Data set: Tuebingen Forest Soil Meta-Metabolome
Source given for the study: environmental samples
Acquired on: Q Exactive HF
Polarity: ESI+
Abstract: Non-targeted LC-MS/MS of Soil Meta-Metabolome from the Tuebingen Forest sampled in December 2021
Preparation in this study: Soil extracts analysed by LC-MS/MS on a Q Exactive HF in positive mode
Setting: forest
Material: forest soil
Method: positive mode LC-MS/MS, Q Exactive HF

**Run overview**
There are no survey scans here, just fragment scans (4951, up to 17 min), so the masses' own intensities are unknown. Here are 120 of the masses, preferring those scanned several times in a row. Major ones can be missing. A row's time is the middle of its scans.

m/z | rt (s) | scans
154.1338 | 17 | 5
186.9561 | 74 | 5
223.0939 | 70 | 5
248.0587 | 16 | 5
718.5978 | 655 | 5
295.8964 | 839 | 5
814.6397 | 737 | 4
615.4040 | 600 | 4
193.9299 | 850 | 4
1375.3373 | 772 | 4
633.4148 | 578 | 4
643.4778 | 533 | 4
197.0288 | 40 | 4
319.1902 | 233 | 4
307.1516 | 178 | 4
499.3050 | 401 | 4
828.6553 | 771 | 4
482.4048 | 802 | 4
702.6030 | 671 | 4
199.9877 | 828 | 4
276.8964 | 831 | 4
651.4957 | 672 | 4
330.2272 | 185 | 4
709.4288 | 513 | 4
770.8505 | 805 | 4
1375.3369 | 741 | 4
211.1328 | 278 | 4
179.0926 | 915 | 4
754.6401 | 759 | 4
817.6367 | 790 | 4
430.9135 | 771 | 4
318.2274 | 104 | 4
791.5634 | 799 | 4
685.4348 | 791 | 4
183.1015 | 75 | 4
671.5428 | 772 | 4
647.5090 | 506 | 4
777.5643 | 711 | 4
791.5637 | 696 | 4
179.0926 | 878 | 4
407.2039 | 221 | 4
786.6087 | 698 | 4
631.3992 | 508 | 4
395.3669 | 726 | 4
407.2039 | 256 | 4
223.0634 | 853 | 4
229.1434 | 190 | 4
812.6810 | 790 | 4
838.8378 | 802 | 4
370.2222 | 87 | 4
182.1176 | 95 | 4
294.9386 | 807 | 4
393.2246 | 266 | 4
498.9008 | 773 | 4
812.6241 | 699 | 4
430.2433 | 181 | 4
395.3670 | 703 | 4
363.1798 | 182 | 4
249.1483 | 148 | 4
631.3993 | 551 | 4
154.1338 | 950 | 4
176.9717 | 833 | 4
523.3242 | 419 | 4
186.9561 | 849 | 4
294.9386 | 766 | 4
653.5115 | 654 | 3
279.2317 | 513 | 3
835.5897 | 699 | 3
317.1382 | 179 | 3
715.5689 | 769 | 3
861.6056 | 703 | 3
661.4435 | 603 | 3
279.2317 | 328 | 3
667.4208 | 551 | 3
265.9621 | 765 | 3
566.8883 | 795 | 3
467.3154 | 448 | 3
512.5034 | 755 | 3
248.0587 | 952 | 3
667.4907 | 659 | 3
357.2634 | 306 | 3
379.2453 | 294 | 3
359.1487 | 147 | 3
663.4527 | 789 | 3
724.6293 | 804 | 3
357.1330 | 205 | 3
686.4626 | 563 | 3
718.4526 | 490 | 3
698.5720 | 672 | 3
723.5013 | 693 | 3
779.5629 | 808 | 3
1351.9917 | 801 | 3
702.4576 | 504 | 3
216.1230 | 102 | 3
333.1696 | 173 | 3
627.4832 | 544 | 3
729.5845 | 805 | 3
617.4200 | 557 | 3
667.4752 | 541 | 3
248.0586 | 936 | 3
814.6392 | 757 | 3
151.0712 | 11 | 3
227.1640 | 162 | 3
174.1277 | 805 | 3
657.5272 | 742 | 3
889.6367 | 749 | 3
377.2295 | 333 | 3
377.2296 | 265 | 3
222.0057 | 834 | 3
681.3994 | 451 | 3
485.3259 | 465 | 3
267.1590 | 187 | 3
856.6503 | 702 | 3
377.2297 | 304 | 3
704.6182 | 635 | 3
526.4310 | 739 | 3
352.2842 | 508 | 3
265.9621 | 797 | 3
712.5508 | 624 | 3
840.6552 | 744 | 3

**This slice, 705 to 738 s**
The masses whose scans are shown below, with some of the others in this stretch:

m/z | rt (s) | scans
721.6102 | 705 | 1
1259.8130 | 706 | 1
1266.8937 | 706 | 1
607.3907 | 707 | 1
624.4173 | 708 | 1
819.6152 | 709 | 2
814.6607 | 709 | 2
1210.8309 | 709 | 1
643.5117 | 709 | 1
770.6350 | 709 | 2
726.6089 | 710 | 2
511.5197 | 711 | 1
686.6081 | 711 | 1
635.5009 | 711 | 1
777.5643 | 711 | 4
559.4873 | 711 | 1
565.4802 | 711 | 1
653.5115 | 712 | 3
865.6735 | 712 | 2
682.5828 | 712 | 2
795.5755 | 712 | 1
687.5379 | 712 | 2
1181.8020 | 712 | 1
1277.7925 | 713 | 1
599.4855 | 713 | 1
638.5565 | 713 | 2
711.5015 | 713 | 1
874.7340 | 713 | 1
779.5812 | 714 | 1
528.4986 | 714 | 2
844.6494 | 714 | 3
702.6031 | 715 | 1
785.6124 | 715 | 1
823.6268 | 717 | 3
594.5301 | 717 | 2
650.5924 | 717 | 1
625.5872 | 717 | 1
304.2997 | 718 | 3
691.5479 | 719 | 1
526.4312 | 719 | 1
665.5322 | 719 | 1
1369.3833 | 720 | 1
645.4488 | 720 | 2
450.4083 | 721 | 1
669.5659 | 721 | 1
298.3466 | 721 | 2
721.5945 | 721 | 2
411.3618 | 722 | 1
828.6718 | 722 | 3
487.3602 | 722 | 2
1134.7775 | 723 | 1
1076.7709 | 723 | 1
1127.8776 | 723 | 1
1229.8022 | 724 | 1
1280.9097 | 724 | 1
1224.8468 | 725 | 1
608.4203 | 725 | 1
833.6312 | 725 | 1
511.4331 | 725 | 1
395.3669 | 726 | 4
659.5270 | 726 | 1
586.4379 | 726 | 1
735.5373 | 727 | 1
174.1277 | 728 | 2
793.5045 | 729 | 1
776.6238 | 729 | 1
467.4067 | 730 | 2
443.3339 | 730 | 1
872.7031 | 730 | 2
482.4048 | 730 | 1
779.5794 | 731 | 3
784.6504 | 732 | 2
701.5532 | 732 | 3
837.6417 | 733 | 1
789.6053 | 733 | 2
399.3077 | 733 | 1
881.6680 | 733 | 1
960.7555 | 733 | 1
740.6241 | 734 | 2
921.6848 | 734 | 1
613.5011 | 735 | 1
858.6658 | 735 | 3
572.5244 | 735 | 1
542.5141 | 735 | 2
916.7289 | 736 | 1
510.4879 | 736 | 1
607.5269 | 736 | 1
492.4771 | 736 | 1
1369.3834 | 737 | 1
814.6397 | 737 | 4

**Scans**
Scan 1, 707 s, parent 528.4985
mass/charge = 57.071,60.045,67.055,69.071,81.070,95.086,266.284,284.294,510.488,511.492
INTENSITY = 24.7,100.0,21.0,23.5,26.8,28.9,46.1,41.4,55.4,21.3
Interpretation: The ion is C32H66NO4+. Another ion of the same compound would help confirm this.
Annotated peaks: m/z 510.488 C32H64NO3+ (loss of H2O); m/z 284.294 C18H38NO+; m/z 266.284 C18H36N+; m/z 95.086 C7H11+; m/z 81.070 C6H9+; m/z 69.071 C5H9+; m/z 67.055 C5H7+; m/z 60.045 C2H6NO+; m/z 57.071 C4H9+

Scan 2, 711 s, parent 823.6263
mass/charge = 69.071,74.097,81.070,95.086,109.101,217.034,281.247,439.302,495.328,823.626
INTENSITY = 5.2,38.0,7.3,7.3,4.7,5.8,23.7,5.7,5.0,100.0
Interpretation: Low-mass fragments fit 109.101 C8H13+, 95.086 C7H11+, 81.070 C6H9+, 74.097 C4H12N+.

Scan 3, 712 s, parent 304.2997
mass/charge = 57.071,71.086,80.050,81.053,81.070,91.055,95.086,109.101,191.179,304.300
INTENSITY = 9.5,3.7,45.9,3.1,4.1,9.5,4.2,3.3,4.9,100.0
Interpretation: Likely Cetylpyridinium, CCCCCCCCCCCCCCCC[n+]1ccccc1 or a close isomer (C21H38N, [M]+). Class: Pyridines and derivatives. This scan alone may not settle the call.
Annotated peaks: m/z 304.300 C21H38N+ (precursor); m/z 191.179 C14H23+; m/z 109.101 C8H13+; m/z 95.086 C7H11+; m/z 91.055 C7H7+; m/z 81.070 C6H9+; m/z 80.050 C5H6N+; m/z 71.086 C5H11+; m/z 57.071 C4H9+

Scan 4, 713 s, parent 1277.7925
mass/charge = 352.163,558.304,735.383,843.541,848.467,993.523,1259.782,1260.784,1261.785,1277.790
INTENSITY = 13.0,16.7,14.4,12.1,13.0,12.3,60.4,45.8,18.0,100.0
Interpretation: Losses from the precursor: H2O to 1259.782.

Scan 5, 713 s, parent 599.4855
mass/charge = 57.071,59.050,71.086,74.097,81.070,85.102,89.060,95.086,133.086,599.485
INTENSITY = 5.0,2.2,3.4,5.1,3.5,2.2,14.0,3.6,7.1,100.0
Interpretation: C33H68NaO7+; most likely C33H68O7 as [M+Na]+. No structure assigned. Class: Organooxygen compounds. Another ion of the same compound would help confirm this.
Annotated peaks: m/z 599.485 C33H68NaO7+ (precursor); m/z 95.086 C7H11+; m/z 85.102 C6H13+; m/z 81.070 C6H9+; m/z 71.086 C5H11+; m/z 59.050 C3H7O+; m/z 57.071 C4H9+

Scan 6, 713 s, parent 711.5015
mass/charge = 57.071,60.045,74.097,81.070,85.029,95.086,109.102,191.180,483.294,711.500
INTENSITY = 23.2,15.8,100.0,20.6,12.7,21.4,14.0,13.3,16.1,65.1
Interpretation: Low-mass fragments fit 109.102 C8H13+, 95.086 C7H11+, 85.029 C4H5O2+, 81.070 C6H9+, 74.097 C4H12N+.

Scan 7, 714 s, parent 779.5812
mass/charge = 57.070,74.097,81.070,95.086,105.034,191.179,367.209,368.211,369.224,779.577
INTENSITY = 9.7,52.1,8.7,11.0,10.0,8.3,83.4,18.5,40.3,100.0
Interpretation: Low-mass fragments fit 95.086 C7H11+, 81.070 C6H9+, 74.097 C4H12N+.

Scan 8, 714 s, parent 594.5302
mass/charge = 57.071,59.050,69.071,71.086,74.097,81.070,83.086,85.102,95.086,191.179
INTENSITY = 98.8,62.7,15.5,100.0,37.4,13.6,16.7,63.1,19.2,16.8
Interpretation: Comes out with scan 5, and together they fit one molecule, C33H68O7, as [M+Na]+ there and [M+NH4]+ here. That would make the ion C33H72NO7+.
Annotated peaks: m/z 191.179 C14H23+; m/z 95.086 C7H11+; m/z 85.102 C6H13+; m/z 83.086 C6H11+; m/z 81.070 C6H9+; m/z 71.086 C5H11+; m/z 69.071 C5H9+; m/z 59.050 C3H7O+; m/z 57.071 C4H9+

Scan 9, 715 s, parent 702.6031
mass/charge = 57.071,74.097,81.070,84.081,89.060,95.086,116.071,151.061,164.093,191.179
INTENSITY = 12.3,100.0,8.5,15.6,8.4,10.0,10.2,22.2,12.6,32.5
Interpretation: Ion formula probably C44H80NO5+.
Annotated peaks: m/z 191.179 C14H23+; m/z 164.093 C6H14NO4+; m/z 95.086 C7H11+; m/z 81.070 C6H9+; m/z 57.071 C4H9+

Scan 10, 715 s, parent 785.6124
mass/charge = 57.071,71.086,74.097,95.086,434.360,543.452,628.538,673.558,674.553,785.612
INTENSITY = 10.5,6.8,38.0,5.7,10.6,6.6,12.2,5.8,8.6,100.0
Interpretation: Low-mass fragments fit 95.086 C7H11+, 74.097 C4H12N+, 71.086 C5H11+.

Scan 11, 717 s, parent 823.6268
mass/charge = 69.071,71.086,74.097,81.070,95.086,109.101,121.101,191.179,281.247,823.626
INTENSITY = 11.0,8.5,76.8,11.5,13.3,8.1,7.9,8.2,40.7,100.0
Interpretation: Low-mass fragments fit 109.101 C8H13+, 95.086 C7H11+, 81.070 C6H9+, 74.097 C4H12N+.

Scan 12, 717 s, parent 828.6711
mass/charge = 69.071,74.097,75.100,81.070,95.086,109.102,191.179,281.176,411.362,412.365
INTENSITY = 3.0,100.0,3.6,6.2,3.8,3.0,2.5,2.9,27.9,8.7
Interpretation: Low-mass fragments fit 81.070 C6H9+, 74.097 C4H12N+.

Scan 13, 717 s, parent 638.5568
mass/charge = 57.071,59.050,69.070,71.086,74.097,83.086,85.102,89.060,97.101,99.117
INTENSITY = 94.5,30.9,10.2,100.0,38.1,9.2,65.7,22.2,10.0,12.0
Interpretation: The ion is C35H76NO8+. Class: Organooxygen compounds.
Annotated peaks: m/z 99.117 C7H15+; m/z 97.101 C7H13+; m/z 85.102 C6H13+; m/z 83.086 C6H11+; m/z 71.086 C5H11+; m/z 69.070 C5H9+; m/z 59.050 C3H7O+; m/z 57.071 C4H9+

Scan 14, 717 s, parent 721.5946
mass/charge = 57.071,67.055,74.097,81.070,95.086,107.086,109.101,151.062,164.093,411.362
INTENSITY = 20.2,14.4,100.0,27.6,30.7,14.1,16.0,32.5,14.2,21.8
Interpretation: Low-mass fragments fit 164.093 C7H10N5+, 151.062 C6H7N4O+, 109.101 C8H13+, 107.086 C8H11+, 95.086 C7H11+, 81.070 C6H9+, 74.097 C4H12N+.

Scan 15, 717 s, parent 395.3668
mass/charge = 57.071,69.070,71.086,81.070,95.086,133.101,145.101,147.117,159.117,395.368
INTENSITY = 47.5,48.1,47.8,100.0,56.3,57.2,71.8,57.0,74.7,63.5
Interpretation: C29H47+; most likely C29H50O2 as [M+H-2H2O]+. No structure assigned. Class: Steroids and steroid derivatives.
Annotated peaks: m/z 395.368 C29H47+ (precursor); m/z 95.086 C7H11+; m/z 81.070 C6H9+; m/z 71.086 C5H11+; m/z 69.070 C5H9+; m/z 57.071 C4H9+

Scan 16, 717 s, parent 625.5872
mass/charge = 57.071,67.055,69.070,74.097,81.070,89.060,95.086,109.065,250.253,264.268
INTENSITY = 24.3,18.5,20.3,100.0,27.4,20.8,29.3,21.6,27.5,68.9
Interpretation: Low-mass fragments fit 109.065 C7H9O+, 95.086 C7H11+, 81.070 C6H9+.

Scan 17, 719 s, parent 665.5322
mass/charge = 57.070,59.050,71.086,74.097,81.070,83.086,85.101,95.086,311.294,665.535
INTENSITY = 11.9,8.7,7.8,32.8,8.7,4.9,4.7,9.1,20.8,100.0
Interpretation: Low-mass fragments fit 95.086 C7H11+, 85.101 C6H13+, 83.086 C6H11+, 81.070 C6H9+, 74.097 C4H12N+.

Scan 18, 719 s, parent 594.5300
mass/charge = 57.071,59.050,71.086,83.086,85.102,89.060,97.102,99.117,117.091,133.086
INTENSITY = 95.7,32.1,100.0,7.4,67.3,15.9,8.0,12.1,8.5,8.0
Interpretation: Elutes with scan 5, and together they fit one molecule, C33H68O7, as [M+Na]+ there and [M+NH4]+ here. That would make the ion C33H72NO7+.
Chance of each structure for C33H68O7 [M+NH4]+: CCCCCCCCCCCCCCCOCC(C)OCC(C)OCC(C)OCC(C)OCC(C)OCC(C)O (in silico), p=18%; not listed, p=82%
Annotated peaks: m/z 117.091 C6H13O2+; m/z 99.117 C7H15+; m/z 97.102 C7H13+; m/z 85.102 C6H13+; m/z 83.086 C6H11+; m/z 71.086 C5H11+; m/z 59.050 C3H7O+; m/z 57.071 C4H9+

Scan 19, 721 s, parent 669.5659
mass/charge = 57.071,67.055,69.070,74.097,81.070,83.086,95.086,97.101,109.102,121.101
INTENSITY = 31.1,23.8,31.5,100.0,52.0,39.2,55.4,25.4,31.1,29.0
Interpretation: Ion formula probably C40H77O7+.
Chance of each structure for C40H76O7 [M+H]+: CCCCCCCCC=CCCCCCCCC(=O)OCC(CO)OCC(CO)OC(=O)CCCCCCCCCCCCCCC, p=20%; CCCCCCCCC=CCCCCCCCC(=O)OCC(CO)OC(CO)COC(=O)CCCCCCCCCCCCCCC, p=6%; not listed, p=74%
Annotated peaks: m/z 109.102 C8H13+; m/z 97.101 C7H13+; m/z 95.086 C7H11+; m/z 83.086 C6H11+; m/z 81.070 C6H9+; m/z 69.070 C5H9+; m/z 67.055 C5H7+; m/z 57.071 C4H9+

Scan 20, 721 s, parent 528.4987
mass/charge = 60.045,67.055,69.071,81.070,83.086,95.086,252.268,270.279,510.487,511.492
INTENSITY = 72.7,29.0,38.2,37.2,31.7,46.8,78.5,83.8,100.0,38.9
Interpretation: C32H66NO4+; most likely C32H65NO4 as [M+H]+. No structure assigned. Class: Sphingolipids.
Annotated peaks: m/z 510.487 C32H64NO3+ (loss of H2O); m/z 270.279 C17H36NO+; m/z 252.268 C17H34N+; m/z 95.086 C7H11+; m/z 83.086 C6H11+; m/z 81.070 C6H9+; m/z 69.071 C5H9+; m/z 67.055 C5H7+; m/z 60.045 C2H6NO+

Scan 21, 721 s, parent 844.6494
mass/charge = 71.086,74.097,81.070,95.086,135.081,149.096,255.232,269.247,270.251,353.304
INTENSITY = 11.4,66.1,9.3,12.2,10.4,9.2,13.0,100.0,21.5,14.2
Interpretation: Low-mass fragments fit 135.081 C9H11O+, 95.086 C7H11+, 81.070 C6H9+.

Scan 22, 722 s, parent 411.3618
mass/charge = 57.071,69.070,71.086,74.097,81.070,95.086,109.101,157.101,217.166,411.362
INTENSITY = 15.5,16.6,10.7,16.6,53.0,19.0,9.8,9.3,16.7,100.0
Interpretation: C29H47O+; most likely C29H46O as [M+H]+. No structure assigned. Class: Steroids and steroid derivatives.
Chance of each structure: Stigmasta-3,5-dien-7-one, CCC(CCC(C)C1CCC2C3C(=O)C=C4C=CCCC4(C)C3CCC12C)C(C)C as [M+H]+, p=32%; CCC(CCC(C)C1CCC2C3C(=O)C=C4CC(O)CCC4(C)C3CCC12C)C(C)C as [M+H-H2O]+, p=6%; Stigmasta-4,6-dien-3-one, CCC(CCC(C)C1CCC2C3C=CC4=CC(=O)CCC4(C)C3CCC12C)C(C)C as [M+H]+, p=4%; not listed, p=58%
Annotated peaks: m/z 411.362 C29H47O+ (precursor); m/z 109.101 C8H13+; m/z 95.086 C7H11+; m/z 81.070 C6H9+; m/z 71.086 C5H11+; m/z 69.070 C5H9+; m/z 57.071 C4H9+

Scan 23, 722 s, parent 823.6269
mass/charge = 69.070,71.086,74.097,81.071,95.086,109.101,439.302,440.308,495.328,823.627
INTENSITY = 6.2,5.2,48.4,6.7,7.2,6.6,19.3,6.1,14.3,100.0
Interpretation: Low-mass fragments fit 109.101 C8H13+, 95.086 C7H11+.

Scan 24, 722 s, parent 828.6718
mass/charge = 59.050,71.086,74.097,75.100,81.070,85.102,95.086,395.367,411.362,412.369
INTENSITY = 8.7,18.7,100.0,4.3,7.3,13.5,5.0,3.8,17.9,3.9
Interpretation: Low-mass fragments fit 85.102 C6H13+, 81.070 C6H9+.

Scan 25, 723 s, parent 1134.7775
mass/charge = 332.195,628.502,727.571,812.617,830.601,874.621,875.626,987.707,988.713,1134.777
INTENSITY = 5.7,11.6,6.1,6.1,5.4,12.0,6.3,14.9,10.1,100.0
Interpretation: No confident match or formula.

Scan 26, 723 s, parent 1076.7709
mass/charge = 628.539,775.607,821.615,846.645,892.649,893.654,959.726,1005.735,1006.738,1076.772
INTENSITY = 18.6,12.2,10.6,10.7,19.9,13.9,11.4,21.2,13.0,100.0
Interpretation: Unknown.

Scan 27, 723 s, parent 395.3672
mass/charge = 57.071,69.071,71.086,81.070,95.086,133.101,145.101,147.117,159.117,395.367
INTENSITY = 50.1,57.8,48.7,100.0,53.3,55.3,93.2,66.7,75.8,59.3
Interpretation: C29H47+; most likely C29H50O2 as [M+H-2H2O]+. No structure assigned. Class: Steroids and steroid derivatives.
Annotated peaks: m/z 395.367 C29H47+ (precursor); m/z 95.086 C7H11+; m/z 81.070 C6H9+; m/z 71.086 C5H11+; m/z 69.071 C5H9+; m/z 57.071 C4H9+

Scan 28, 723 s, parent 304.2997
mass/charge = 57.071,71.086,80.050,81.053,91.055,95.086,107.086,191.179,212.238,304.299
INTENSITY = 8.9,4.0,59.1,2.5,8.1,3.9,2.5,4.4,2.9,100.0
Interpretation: Tentatively Benzododecinium, CCCCCCCCCCCC[N+](C)(C)Cc1ccccc1 or a related isomer (C21H38N, [M]+).
Annotated peaks: m/z 304.299 C21H38N+ (precursor); m/z 212.238 C14H30N+ (loss of C7H8); m/z 191.179 C14H23+; m/z 107.086 C8H11+; m/z 95.086 C7H11+; m/z 91.055 C7H7+; m/z 80.050 C5H6N+; m/z 71.086 C5H11+; m/z 57.071 C4H9+

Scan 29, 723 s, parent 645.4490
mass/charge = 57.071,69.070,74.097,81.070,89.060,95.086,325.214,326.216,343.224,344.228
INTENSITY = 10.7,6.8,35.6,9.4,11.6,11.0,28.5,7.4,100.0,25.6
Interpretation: Low-mass fragments fit 95.086 C7H11+, 81.070 C6H9+, 69.070 C5H9+.

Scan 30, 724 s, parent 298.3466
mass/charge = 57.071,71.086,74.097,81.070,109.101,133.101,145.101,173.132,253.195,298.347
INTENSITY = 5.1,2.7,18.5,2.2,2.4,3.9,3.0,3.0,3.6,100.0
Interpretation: The ion is C20H44N+.

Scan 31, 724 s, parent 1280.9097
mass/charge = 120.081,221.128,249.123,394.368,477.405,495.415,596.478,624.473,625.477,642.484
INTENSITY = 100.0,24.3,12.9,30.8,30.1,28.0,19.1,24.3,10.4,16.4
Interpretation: Low-mass fragments fit 120.081 C8H10N+.

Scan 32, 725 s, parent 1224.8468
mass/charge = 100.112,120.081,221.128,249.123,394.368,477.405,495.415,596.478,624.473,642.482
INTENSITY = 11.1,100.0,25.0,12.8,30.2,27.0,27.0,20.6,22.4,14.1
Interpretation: Low-mass fragments fit 120.081 C8H10N+, 100.112 C6H14N+.

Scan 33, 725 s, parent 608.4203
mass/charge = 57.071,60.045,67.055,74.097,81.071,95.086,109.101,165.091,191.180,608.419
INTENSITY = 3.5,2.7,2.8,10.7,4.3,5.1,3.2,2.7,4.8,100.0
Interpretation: C36H60NNaO3P+; most likely C36H60NO3P as [M+Na]+. No structure assigned. Class: Benzene and substituted derivatives. Another ion of the same compound would help confirm this.
Annotated peaks: m/z 608.419 C36H60NNaO3P+ (precursor); m/z 191.180 C14H23+; m/z 109.101 C8H13+; m/z 95.086 C7H11+; m/z 81.071 C6H9+; m/z 74.097 C4H12N+; m/z 67.055 C5H7+; m/z 57.071 C4H9+

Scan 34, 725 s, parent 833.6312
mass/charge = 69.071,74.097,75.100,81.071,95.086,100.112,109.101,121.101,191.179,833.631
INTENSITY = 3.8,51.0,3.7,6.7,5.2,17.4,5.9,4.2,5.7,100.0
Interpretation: Low-mass fragments fit 109.101 C8H13+, 100.112 C6H14N+, 95.086 C7H11+, 74.097 C4H12N+.

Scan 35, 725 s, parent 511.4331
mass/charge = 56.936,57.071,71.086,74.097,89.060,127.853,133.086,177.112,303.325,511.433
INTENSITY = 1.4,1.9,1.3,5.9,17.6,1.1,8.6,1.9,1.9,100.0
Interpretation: Low-mass fragments fit 89.060 C4H9O2+.

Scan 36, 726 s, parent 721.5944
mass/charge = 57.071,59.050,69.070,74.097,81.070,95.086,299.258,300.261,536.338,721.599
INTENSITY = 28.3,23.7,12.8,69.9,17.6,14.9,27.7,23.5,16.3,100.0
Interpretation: Low-mass fragments fit 95.086 C7H11+, 81.070 C6H9+, 74.097 C4H12N+, 69.070 C5H9+.

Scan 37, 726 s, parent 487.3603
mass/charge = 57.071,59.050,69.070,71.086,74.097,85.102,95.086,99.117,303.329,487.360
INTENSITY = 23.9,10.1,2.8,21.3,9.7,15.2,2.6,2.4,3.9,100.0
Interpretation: C25H52NaO7+; most likely C25H52O7 as [M+Na]+. No structure assigned. Class: Organooxygen compounds. Another ion of the same compound would help confirm this.
Annotated peaks: m/z 487.360 C25H52NaO7+ (precursor); m/z 99.117 C7H15+; m/z 95.086 C7H11+; m/z 85.102 C6H13+; m/z 71.086 C5H11+; m/z 69.070 C5H9+; m/z 59.050 C3H7O+; m/z 57.071 C4H9+

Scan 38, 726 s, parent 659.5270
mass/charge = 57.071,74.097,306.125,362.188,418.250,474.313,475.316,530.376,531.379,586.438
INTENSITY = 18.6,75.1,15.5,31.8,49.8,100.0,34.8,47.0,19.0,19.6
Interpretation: Ranked ion formulas (unconfirmed): C40H72N2O3P+ 0.08. Low-mass fragments fit 74.097 C4H12N+.

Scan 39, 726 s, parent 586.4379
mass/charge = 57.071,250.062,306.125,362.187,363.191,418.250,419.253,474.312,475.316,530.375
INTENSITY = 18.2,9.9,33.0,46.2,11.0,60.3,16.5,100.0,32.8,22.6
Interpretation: Comes out with scan 33, and together they fit one molecule, C36H60NO3P, as [M+Na]+ there and [M+H]+ here. So this ion is probably C36H61NO3P+.
Chance of each structure for C36H60NO3P [M+H]+: CCCCN(CCCC)P(=O)(Oc1ccc(C(C)(C)C)cc1C(C)(C)C)Oc1ccc(C(C)(C)C)cc1C(C)(C)C (in silico), p=11%; CC(C)(C)c1cc(C(C)(C)C)c(OP(N)(=O)Oc2c(C(C)(C)C)cc(C(C)(C)C)cc2C(C)(C)C)c(C(C)(C)C)c1 (in silico), p=3%; not listed, p=86%
Annotated peaks: m/z 530.375 C32H53NO3P+ (loss of C4H8); m/z 474.312 C28H45NO3P+; m/z 418.250 C24H37NO3P+; m/z 306.125 C16H21NO3P+; m/z 250.062 C12H13NO3P+; m/z 57.071 C4H9+

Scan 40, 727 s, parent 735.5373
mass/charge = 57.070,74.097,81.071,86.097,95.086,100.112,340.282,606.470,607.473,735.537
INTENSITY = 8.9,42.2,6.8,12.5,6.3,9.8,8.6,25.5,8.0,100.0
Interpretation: Low-mass fragments fit 100.112 C6H14N+, 95.086 C7H11+, 86.097 C5H12N+, 74.097 C4H12N+.

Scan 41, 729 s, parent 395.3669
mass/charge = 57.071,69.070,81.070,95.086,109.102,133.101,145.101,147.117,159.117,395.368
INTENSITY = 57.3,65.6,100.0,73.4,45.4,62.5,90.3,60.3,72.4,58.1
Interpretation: C29H47+; most likely C29H50O2 as [M+H-2H2O]+. No structure assigned. Class: Steroids and steroid derivatives.
Annotated peaks: m/z 395.368 C29H47+ (precursor); m/z 109.102 C8H13+; m/z 95.086 C7H11+; m/z 81.070 C6H9+; m/z 69.070 C5H9+; m/z 57.071 C4H9+

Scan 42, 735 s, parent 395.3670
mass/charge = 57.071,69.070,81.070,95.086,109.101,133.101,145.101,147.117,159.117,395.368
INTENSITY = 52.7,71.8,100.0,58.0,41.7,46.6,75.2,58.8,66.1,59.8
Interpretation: C29H47+; most likely C29H50O2 as [M+H-2H2O]+. No structure assigned. Class: Steroids and steroid derivatives.
Annotated peaks: m/z 395.368 C29H47+ (precursor); m/z 109.101 C8H13+; m/z 95.086 C7H11+; m/z 81.070 C6H9+; m/z 69.070 C5H9+; m/z 57.071 C4H9+

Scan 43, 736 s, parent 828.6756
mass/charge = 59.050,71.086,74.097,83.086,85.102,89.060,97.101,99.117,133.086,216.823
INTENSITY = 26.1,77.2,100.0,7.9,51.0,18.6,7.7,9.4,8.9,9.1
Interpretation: Low-mass fragments fit 99.117 C7H15+, 97.101 C7H13+, 89.060 C4H9O2+, 85.102 C6H13+, 83.086 C6H11+, 74.097 C4H12N+.

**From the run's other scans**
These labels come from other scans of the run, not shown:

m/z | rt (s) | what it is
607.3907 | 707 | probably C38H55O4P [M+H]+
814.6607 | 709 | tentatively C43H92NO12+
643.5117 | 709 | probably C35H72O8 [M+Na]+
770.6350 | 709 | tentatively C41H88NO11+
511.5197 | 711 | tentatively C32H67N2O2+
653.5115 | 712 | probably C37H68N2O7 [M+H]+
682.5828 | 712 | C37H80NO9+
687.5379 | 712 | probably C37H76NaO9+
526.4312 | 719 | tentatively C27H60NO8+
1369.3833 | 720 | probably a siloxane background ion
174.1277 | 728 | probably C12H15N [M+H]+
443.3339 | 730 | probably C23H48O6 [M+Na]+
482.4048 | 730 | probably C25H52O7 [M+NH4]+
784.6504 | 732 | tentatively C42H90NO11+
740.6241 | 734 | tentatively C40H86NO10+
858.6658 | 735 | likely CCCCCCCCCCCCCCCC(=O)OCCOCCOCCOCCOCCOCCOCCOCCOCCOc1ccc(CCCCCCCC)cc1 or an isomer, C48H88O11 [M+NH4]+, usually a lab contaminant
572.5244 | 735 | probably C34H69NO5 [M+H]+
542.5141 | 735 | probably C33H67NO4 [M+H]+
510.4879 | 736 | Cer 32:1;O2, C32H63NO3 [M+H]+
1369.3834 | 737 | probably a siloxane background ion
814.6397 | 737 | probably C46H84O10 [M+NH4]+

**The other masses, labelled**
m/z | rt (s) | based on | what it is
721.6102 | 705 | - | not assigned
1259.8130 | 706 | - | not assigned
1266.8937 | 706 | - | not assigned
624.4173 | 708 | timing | probably [M+NH4]+ of the molecule that gives 607.3907 (C38H55O4P)
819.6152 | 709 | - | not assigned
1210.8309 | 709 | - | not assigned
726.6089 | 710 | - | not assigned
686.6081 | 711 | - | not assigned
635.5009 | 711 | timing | probably [M+H-H2O]+ of the molecule that gives 653.5115 (C37H68N2O7)
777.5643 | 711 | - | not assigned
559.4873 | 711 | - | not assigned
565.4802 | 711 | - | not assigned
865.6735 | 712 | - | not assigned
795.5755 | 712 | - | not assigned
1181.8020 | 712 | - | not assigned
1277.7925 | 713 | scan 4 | not assigned
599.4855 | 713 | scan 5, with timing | probably [M+Na]+ of the molecule that gives 594.5301 (C33H68O7)
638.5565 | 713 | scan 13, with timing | probably [M+NH4]+ of the molecule that gives 643.5117 (C35H72O8)
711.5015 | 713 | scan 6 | not assigned
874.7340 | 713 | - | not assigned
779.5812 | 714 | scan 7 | not assigned
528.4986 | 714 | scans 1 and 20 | probably C32H65NO4 [M+H]+
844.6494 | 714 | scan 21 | not assigned
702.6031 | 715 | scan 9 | tentatively C44H80NO5+
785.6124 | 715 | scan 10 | not assigned
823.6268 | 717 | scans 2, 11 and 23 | not assigned
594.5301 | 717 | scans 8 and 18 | probably C33H68O7 [M+NH4]+
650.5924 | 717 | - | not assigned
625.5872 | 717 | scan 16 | not assigned
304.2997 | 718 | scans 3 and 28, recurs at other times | likely Cetylpyridinium or an isomer, C21H38N [M]+, usually a lab contaminant (perhaps background, or a peak's tail)
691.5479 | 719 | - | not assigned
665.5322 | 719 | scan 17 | not assigned
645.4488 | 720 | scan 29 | not assigned
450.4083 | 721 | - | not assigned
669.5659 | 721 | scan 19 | tentatively C40H77O7+
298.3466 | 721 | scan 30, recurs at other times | probably C20H44N+ (perhaps background, or a peak's tail)
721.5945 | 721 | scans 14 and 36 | not assigned
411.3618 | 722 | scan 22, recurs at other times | probably C29H46O [M+H]+ (perhaps background, or a peak's tail)
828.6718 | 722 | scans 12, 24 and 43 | not assigned
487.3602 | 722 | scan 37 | probably C25H52O7 [M+Na]+
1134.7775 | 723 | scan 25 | not assigned
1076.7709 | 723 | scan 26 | not assigned
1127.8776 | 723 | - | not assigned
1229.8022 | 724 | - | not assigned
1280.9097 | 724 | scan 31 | not assigned
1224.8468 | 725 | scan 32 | not assigned
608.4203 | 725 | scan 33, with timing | probably [M+Na]+ of the molecule that gives 586.4379 (C36H60NO3P)
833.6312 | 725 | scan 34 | not assigned
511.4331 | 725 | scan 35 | not assigned
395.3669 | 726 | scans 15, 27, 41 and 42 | probably C29H50O2 [M+H-2H2O]+
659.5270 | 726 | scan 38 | not assigned
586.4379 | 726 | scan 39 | probably C36H60NO3P [M+H]+
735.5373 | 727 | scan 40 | not assigned
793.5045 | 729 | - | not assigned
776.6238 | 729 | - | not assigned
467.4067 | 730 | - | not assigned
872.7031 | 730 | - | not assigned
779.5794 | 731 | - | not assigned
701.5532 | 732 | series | likely an ethoxylated polymer, one of a series 44.026 Da apart in neutral mass
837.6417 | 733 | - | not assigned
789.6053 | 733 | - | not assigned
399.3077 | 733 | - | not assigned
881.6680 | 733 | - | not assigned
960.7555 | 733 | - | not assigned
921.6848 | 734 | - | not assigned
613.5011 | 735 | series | likely an ethoxylated polymer, one of a series 44.026 Da apart in neutral mass
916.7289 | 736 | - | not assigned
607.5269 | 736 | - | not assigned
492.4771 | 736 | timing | probably [M+H-H2O]+ of the molecule that gives 510.4879 (Cer 32:1;O2)

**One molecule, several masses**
- At 707 s, 2 masses probably come from one molecule, C38H55O4P: 607.3907 [M+H]+ and 624.4173 [M+NH4]+.
- At 709 s, 2 masses probably come from one molecule, C35H72O8: 643.5117 [M+Na]+ and 638.5565 [M+NH4]+.
- At 712 s, 2 masses probably come from one molecule, C37H68N2O7: 653.5115 [M+H]+ and 635.5009 [M+H-H2O]+.
- At 717 s, 2 masses probably come from one molecule, C33H68O7: 594.5301 [M+NH4]+ and 599.4855 [M+Na]+.
- At 726 s, 2 masses probably come from one molecule, C36H60NO3P: 586.4379 [M+H]+ and 608.4203 [M+Na]+.
- At 736 s, 2 masses probably come from one molecule, Cer 32:1;O2 (C32H63NO3): 510.4879 [M+H]+ and 492.4771 [M+H-H2O]+.